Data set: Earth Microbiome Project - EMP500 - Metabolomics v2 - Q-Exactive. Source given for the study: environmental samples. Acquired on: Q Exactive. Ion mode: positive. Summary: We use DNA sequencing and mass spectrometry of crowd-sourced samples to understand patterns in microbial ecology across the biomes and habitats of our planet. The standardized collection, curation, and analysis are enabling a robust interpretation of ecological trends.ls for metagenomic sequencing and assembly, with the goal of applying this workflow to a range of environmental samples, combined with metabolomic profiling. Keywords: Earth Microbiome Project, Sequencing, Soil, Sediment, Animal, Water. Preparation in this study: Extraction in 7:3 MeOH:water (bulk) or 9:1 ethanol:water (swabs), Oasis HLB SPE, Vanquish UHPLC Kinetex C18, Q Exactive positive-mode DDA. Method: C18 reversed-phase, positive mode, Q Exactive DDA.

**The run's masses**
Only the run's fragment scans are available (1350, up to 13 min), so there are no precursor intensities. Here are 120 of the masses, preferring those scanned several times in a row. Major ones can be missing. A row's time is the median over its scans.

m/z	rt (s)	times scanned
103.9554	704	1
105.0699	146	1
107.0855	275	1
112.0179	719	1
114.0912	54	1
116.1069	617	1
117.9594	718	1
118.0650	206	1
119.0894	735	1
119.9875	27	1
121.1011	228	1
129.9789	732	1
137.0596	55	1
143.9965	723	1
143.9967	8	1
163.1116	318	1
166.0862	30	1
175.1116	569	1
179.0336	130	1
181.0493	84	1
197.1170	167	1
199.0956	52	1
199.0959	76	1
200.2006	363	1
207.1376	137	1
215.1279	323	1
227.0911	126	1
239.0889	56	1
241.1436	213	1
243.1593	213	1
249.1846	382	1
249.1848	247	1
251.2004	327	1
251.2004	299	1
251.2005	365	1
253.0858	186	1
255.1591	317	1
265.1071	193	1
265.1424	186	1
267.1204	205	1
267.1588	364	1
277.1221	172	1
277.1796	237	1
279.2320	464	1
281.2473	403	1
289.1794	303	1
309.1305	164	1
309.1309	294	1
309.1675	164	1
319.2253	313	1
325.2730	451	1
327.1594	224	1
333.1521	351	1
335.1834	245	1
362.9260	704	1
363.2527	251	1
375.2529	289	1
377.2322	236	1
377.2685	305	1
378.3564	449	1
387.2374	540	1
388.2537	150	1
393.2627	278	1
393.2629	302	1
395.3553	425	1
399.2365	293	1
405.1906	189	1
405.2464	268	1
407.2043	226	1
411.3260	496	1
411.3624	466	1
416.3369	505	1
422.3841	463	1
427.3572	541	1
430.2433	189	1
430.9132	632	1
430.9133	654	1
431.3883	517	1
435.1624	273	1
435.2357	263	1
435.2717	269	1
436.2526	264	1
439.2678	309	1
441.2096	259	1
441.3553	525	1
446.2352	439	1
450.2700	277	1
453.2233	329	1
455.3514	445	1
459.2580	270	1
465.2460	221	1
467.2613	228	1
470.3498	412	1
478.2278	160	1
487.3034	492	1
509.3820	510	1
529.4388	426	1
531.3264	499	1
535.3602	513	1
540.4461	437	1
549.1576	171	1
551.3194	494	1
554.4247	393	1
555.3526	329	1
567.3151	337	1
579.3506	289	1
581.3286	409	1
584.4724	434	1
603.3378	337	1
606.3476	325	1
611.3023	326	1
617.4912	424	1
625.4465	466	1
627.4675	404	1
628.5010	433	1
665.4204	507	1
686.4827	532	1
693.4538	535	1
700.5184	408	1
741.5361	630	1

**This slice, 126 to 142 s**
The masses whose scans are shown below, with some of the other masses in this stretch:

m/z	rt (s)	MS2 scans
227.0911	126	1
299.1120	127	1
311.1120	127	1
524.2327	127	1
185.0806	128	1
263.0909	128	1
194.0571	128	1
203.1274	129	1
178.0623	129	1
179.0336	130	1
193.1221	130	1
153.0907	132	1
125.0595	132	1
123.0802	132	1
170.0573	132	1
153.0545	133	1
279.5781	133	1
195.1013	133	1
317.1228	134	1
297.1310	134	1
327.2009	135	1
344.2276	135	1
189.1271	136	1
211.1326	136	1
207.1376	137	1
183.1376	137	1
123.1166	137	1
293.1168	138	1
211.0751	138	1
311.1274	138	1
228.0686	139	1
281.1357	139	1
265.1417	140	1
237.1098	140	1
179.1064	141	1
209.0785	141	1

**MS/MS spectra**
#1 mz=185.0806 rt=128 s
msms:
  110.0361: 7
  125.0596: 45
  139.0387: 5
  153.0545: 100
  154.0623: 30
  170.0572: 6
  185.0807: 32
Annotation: C9H12O4, seen as [M+H]+. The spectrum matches 3,4,5-Trimethoxyphenol, COc1cc(O)cc(OC)c1OC (MSI level 2). (Benzenoids / Phenols).
Peak assignments:
- 125.0596 C7H9O2+ (loss of C2H4O2)
- 139.0387 C7H7O3+ (loss of C2H6O)
- 153.0545 C8H9O3+ (loss of CH4O)
- 154.0623 C8H10O3+•
- 185.0807 precursor

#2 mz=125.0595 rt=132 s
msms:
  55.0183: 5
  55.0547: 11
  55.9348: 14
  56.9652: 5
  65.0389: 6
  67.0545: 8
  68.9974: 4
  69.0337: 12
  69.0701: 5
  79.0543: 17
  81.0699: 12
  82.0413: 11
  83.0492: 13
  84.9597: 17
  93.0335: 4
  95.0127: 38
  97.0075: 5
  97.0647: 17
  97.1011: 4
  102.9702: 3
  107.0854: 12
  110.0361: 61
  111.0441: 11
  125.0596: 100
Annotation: Composition C7H9O2+; not identified further.
Peak assignments:
- 55.0183 C3H3O+ (loss of C4H6O)
- 55.0547 C4H7+ (loss of C3H2O2)
- 65.0389 C5H5+ (loss of C2H4O2)
- 67.0545 C5H7+ (loss of C2H2O2)
- 68.9974 C3HO2+ (loss of C4H8)
- 69.0337 C4H5O+ (loss of C3H4O)
- 69.0701 C5H9+ (loss of C2O2)
- 79.0543 C6H7+ (loss of CH2O2)
- 81.0699 C6H9+ (loss of CO2)
- 83.0492 C5H7O+ (loss of C2H2O)
- 93.0335 C6H5O+ (loss of CH4O)
- 95.0127 C5H3O2+ (loss of C2H6)
- 97.0647 C6H9O+ (loss of CO)
- 110.0361 C6H6O2+•
- 111.0441 C6H7O2+ (loss of CH2)
- 125.0596 precursor

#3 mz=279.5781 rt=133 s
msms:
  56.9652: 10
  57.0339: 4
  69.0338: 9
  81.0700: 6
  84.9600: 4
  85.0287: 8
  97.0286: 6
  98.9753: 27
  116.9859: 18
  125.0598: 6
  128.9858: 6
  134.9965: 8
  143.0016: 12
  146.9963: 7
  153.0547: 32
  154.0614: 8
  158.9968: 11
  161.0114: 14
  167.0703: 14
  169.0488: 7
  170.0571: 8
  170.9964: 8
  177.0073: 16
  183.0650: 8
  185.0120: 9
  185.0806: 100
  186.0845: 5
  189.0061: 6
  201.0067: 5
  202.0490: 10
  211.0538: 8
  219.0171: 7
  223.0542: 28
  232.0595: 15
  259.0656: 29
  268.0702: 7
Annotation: By mass alone: 69.0338 C4H5O+.

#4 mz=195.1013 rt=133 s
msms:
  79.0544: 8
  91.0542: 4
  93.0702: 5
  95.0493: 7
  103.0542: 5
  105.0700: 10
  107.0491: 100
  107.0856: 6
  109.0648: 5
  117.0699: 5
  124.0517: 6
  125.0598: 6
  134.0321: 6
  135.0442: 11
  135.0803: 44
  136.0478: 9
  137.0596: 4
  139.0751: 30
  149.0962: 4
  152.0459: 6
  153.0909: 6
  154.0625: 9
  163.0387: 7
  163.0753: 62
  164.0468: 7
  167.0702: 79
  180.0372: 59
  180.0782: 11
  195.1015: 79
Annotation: Composition C11H15O3+; not identified further.
Peak assignments:
- 79.0544 C6H7+
- 91.0542 C7H7+
- 93.0702 C7H9+
- 95.0493 C6H7O+
- 103.0542 C8H7+ (loss of C3H8O3)
- 105.0700 C8H9+ (loss of C3H6O3)
- 107.0491 C7H7O+ (loss of C4H8O2)
- 107.0856 C8H11+ (loss of C3H4O3)
- 109.0648 C7H9O+ (loss of C4H6O2)
- 117.0699 C9H9+ (loss of C2H6O3)
- 125.0598 C7H9O2+ (loss of C4H6O)
- 135.0442 C8H7O2+ (loss of C3H8O)
- 135.0803 C9H11O+ (loss of C2H4O2)
- 137.0596 C8H9O2+ (loss of C3H6O)
- 139.0751 C8H11O2+ (loss of C3H4O)
- 149.0962 C10H13O+ (loss of CH2O2)
- 153.0909 C9H13O2+ (loss of C2H2O)
- 163.0753 C10H11O2+ (loss of CH4O)
- 167.0702 C9H11O3+ (loss of C2H4)
- 180.0782 C10H12O3+•
- 195.1015 precursor

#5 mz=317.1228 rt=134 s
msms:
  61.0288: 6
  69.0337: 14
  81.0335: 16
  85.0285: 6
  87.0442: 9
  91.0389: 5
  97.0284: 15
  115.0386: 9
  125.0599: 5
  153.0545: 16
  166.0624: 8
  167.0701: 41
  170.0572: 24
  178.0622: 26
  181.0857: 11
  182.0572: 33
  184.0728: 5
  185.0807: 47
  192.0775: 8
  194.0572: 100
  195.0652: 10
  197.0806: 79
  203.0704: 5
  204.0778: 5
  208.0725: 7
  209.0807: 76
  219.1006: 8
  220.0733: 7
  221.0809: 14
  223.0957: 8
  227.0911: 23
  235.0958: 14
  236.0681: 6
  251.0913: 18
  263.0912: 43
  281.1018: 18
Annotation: Ion C14H21O8+, likely [M+H]+ of C14H20O8; structure open.
Peak assignments:
- 61.0288 C2H5O2+
- 69.0337 C4H5O+
- 81.0335 C5H5O+
- 85.0285 C4H5O2+
- 87.0442 C4H7O2+
- 91.0389 C3H7O3+
- 97.0284 C5H5O2+
- 115.0386 C5H7O3+
- 125.0599 C7H9O2+
- 153.0545 C8H9O3+
- 167.0701 C9H11O3+
- 170.0572 C8H10O4+•
- 178.0622 C10H10O3+•
- 181.0857 C10H13O3+
- 182.0572 C9H10O4+•
- 185.0807 C9H13O4+
- 194.0572 C10H10O4+•
- 195.0652 C10H11O4+
- 197.0806 C10H13O4+
- 203.0704 C12H11O3+
- 209.0807 C11H13O4+
- 219.1006 C13H15O3+
- 221.0809 C12H13O4+
- 223.0957 C12H15O4+ (loss of C2H6O4)
- 227.0911 C11H15O5+ (loss of C3H6O3)
- 235.0958 C13H15O4+
- 251.0913 C13H15O5+
- 263.0912 C14H15O5+ (loss of 3 H2O)
- 281.1018 C14H17O6+ (loss of 2 H2O)

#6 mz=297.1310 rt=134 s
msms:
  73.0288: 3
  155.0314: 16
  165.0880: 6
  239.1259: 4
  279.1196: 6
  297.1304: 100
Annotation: Ion C13H22NaO6+, likely [M+Na]+ of C13H22O6; structure open.
Peak assignments:
- 73.0288 C3H5O2+
- 155.0314 C5H8NaO4+
- 165.0880 C8H14NaO2+
- 239.1259 C11H20NaO4+ (loss of C2H2O2)
- 279.1196 C13H20NaO5+ (loss of H2O)
- 297.1304 precursor

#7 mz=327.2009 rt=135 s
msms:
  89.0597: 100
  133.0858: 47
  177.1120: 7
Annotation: Composition C14H31O8+; not identified further. Likely class: Organooxygen compounds.
Peak assignments:
- 89.0597 C4H9O2+
- 133.0858 C6H13O3+
- 177.1120 C8H17O4+

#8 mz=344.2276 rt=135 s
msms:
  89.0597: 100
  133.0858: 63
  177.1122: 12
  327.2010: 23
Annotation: Best structure, with high confidence: heptaethylene glycol, OCCOCCOCCOCCOCCOCCOCCO (C14H30O8, [M+NH4]+). Likely class: Organooxygen compounds.
Structure candidates for C14H30O8 [M+NH4]+, most likely first:
- heptaethylene glycol, OCCOCCOCCOCCOCCOCCOCCO (96%)
- something else (4%)
Peak assignments:
- 89.0597 C4H9O2+ (piece *CCOCCO)
- 133.0858 C6H13O3+ (piece *CCOCCOCCO)
- 177.1122 C8H17O4+ (piece *CCOCCOCCOCCO)
- 327.2010 C14H31O8+ (loss of NH3)

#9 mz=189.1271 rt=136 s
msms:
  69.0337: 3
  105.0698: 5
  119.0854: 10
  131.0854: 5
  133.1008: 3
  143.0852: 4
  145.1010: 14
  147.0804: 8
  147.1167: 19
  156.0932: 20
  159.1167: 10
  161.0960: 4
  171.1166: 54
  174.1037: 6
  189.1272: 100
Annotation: Composition C13H17O+; not identified further.
Peak assignments:
- 69.0337 C4H5O+
- 105.0698 C8H9+ (loss of C5H8O)
- 119.0854 C9H11+ (loss of C4H6O)
- 131.0854 C10H11+ (loss of C3H6O)
- 133.1008 C10H13+ (loss of C3H4O)
- 143.0852 C11H11+ (loss of C2H6O)
- 145.1010 C11H13+ (loss of C2H4O)
- 147.0804 C10H11O+ (loss of C3H6)
- 147.1167 C11H15+ (loss of C2H2O)
- 156.0932 C12H12+•
- 159.1167 C12H15+ (loss of CH2O)
- 161.0960 C11H13O+ (loss of C2H4)
- 171.1166 C13H15+ (loss of H2O)
- 174.1037 C12H14O+•
- 189.1272 precursor

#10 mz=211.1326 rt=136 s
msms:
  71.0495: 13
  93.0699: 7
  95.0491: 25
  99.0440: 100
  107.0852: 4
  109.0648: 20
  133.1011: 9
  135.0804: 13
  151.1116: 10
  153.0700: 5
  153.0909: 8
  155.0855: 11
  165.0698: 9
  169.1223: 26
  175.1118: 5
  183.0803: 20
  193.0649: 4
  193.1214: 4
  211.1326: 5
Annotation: Composition C12H19O3+; not identified further.
Peak assignments:
- 71.0495 C4H7O+
- 93.0699 C7H9+
- 95.0491 C6H7O+
- 99.0440 C5H7O2+
- 107.0852 C8H11+
- 109.0648 C7H9O+
- 133.1011 C10H13+ (loss of C2H6O3)
- 135.0804 C9H11O+ (loss of C3H8O2)
- 151.1116 C10H15O+ (loss of C2H4O2)
- 153.0909 C9H13O2+ (loss of C3H6O)
- 169.1223 C10H17O2+ (loss of C2H2O)
- 175.1118 C12H15O+ (loss of 2 H2O)
- 193.1214 C12H17O2+ (loss of H2O)
- 211.1326 precursor

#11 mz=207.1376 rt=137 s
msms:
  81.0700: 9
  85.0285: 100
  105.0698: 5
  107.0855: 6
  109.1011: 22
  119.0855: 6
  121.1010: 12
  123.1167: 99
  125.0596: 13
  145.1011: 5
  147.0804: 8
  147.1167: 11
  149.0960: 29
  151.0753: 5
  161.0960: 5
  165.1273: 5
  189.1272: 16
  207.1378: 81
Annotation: Composition C13H19O2+; not identified further.
Peak assignments:
- 81.0700 C6H9+
- 85.0285 C4H5O2+
- 105.0698 C8H9+
- 107.0855 C8H11+
- 109.1011 C8H13+ (loss of C5H6O2)
- 119.0855 C9H11+ (loss of C4H8O2)
- 123.1167 C9H15+ (loss of C4H4O2)
- 125.0596 C7H9O2+ (loss of C6H10)
- 145.1011 C11H13+ (loss of C2H6O2)
- 147.0804 C10H11O+ (loss of C3H8O)
- 147.1167 C11H15+ (loss of C2H4O2)
- 149.0960 C10H13O+ (loss of C3H6O)
- 151.0753 C9H11O2+ (loss of C4H8)
- 161.0960 C11H13O+ (loss of C2H6O)
- 165.1273 C11H17O+ (loss of C2H2O)
- 189.1272 C13H17O+ (loss of H2O)
- 207.1378 precursor

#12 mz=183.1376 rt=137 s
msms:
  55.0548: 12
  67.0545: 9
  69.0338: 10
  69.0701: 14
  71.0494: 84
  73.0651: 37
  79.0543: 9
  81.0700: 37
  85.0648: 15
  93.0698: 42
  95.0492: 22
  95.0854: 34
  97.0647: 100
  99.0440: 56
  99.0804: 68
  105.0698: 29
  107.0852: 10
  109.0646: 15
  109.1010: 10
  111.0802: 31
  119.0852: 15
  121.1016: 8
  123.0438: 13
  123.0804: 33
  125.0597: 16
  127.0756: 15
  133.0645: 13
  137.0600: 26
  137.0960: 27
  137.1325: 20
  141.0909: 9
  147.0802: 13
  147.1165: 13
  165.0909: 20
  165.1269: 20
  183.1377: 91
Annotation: Composition C11H19O2+; not identified further.
Peak assignments:
- 55.0548 C4H7+
- 67.0545 C5H7+
- 69.0338 C4H5O+
- 69.0701 C5H9+
- 71.0494 C4H7O+
- 73.0651 C4H9O+
- 79.0543 C6H7+
- 81.0700 C6H9+
- 85.0648 C5H9O+ (loss of C6H10O)
- 93.0698 C7H9+ (loss of C4H10O2)
- 95.0492 C6H7O+ (loss of C5H12O)
- 95.0854 C7H11+ (loss of C4H8O2)
- 97.0647 C6H9O+ (loss of C5H10O)
- 99.0440 C5H7O2+ (loss of C6H12)
- 99.0804 C6H11O+ (loss of C5H8O)
- 105.0698 C8H9+
- 107.0852 C8H11+ (loss of C3H8O2)
- 109.0646 C7H9O+ (loss of C4H10O)
- 109.1010 C8H13+ (loss of C3H6O2)
- 111.0802 C7H11O+ (loss of C4H8O)
- 119.0852 C9H11+
- 123.0804 C8H11O+ (loss of C3H8O)
- 125.0597 C7H9O2+ (loss of C4H10)
- 127.0756 C7H11O2+ (loss of C4H8)
- 137.0960 C9H13O+ (loss of C2H6O)
- 137.1325 C10H17+ (loss of CH2O2)
- 141.0909 C8H13O2+ (loss of C3H6)
- 147.1165 C11H15+ (loss of 2 H2O)
- 165.1269 C11H17O+ (loss of H2O)
- 183.1377 precursor

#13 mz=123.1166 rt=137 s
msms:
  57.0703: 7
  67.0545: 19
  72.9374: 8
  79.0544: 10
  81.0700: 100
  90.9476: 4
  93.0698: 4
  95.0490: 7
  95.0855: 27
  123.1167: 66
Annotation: Composition C9H15+; not identified further. May be an in-source fragment.
Peak assignments:
- 57.0703 C4H9+ (loss of C5H6)
- 67.0545 C5H7+ (loss of C4H8)
- 79.0544 C6H7+ (loss of C3H8)
- 81.0700 C6H9+ (loss of C3H6)
- 93.0698 C7H9+ (loss of C2H6)
- 95.0855 C7H11+ (loss of C2H4)
- 123.1167 precursor

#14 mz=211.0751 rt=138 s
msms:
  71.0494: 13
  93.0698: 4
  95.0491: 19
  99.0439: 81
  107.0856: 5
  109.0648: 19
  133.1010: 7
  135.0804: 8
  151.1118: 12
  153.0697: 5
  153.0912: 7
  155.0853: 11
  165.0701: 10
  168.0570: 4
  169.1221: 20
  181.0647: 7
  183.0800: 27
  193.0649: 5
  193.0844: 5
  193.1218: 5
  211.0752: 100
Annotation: Composition C14H11O2+; not identified further.

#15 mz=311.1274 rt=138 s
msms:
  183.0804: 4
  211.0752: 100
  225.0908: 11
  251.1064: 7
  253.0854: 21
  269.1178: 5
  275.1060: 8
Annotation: Composition C19H19O4+; not identified further.
Peak assignments:
- 183.0804 C13H11O+
- 211.0752 C14H11O2+
- 225.0908 C15H13O2+ (loss of C4H6O2)
- 251.1064 C17H15O2+ (loss of C2H4O2)
- 253.0854 C16H13O3+ (loss of C3H6O)
- 269.1178 C17H17O3+ (loss of C2H2O)
- 275.1060 C19H15O2+ (loss of 2 H2O)

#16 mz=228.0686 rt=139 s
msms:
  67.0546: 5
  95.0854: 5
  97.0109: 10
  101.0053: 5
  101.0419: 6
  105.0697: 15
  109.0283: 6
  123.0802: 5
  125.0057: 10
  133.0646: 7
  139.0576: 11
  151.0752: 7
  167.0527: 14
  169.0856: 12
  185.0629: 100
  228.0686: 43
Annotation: Composition C10H14NO3S+; not identified further.
Peak assignments:
- 67.0546 C5H7+
- 95.0854 C7H11+
- 97.0109 C5H5S+
- 101.0053 C4H5OS+
- 101.0419 C5H9S+
- 105.0697 C8H9+
- 109.0283 C6H5O2+
- 123.0802 C8H11O+
- 125.0057 C6H5OS+
- 133.0646 C9H9O+ (loss of CH5NO2S)
- 139.0576 C8H11S+ (loss of C2H3NO3)
- 151.0752 C9H11O2+ (loss of CH3NOS)
- 167.0527 C9H11OS+ (loss of CH3NO2)
- 169.0856 C9H13O3+ (loss of CHNS)
- 185.0629 C9H13O2S+ (loss of HNCO)
- 228.0686 precursor

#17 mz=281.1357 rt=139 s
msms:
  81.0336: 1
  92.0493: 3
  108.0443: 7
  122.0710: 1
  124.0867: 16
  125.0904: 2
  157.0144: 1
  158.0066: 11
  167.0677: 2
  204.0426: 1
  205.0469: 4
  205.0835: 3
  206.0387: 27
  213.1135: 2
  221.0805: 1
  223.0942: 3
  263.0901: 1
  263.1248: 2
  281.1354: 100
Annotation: Best ion formula, uncertain: C13H22NaO5+. This ion alone may not settle the call.

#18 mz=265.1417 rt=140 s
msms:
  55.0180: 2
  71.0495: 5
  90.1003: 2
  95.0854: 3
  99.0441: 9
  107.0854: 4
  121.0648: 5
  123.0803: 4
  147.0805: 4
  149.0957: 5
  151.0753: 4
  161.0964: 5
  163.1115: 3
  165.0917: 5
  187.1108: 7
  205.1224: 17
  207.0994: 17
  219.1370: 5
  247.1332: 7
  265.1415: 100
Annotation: Precursor loses CH2O2 to 219.1370. By mass alone: 163.1115 C11H15O+, 151.0753 C9H11O2+, 149.0957 C10H13O+, 123.0803 C8H11O+, 121.0648 C8H9O+, 107.0854 C8H11+, 99.0441 C5H7O2+, 95.0854 C7H11+, 71.0495 C4H7O+, 55.0180 C3H3O+. Formula candidates: C13H22NaO4+ 0.08.

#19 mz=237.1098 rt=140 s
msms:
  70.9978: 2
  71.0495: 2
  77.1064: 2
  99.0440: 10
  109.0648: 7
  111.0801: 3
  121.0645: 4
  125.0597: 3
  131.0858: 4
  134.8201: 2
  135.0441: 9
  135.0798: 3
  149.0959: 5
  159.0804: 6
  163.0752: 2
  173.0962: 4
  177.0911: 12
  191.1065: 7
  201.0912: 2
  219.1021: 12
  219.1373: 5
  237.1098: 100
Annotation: Composition C11H18NaO4+; not identified further. This ion alone may not settle the call.
Peak assignments:
- 71.0495 C4H7O+
- 99.0440 C5H7O2+
- 109.0648 C7H9O+
- 111.0801 C7H11O+
- 121.0645 C8H9O+
- 125.0597 C7H9O2+
- 131.0858 C10H11+
- 135.0441 C8H7O2+
- 135.0798 C9H11O+
- 149.0959 C10H13O+
- 159.0804 C11H11O+
- 163.0752 C10H11O2+
- 177.0911 C11H13O2+
- 237.1098 precursor

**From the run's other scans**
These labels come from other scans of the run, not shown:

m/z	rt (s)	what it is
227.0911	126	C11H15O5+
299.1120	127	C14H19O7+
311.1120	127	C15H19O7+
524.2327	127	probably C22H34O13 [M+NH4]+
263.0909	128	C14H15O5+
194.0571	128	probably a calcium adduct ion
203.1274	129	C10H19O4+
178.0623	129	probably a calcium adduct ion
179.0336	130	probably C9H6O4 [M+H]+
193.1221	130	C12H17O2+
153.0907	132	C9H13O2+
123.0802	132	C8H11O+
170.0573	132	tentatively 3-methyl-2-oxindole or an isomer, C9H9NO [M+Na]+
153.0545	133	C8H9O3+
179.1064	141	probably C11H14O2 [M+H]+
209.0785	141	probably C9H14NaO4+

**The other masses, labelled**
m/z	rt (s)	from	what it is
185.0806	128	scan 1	putatively 3,4,5-Trimethoxyphenol, C9H12O4 [M+H]+
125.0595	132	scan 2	C7H9O2+
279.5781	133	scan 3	unlabelled
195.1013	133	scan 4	C11H15O3+
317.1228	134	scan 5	probably C14H20O8 [M+H]+
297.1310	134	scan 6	probably C13H22O6 [M+Na]+
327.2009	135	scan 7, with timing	probably [M+H]+ of the molecule that gives 344.2276 (heptaethylene glycol), usually a lab contaminant
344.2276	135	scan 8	heptaethylene glycol, C14H30O8 [M+NH4]+, usually a lab contaminant
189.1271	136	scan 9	C13H17O+
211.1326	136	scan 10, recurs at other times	C12H19O3+ (perhaps background, or a peak's tail)
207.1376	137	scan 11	C13H19O2+
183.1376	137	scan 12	C11H19O2+
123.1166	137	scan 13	C9H15+
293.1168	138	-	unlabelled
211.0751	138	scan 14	probably C14H11O2+
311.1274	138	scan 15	C19H19O4+
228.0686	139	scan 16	C10H14NO3S+
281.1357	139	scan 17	tentatively C13H22NaO5+
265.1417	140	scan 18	unlabelled
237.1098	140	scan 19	probably C11H18NaO4+

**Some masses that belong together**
- At 135 s, 2 masses probably come from one molecule, heptaethylene glycol (C14H30O8), usually a lab contaminant: 344.2276 [M+NH4]+ and 327.2009 [M+H]+.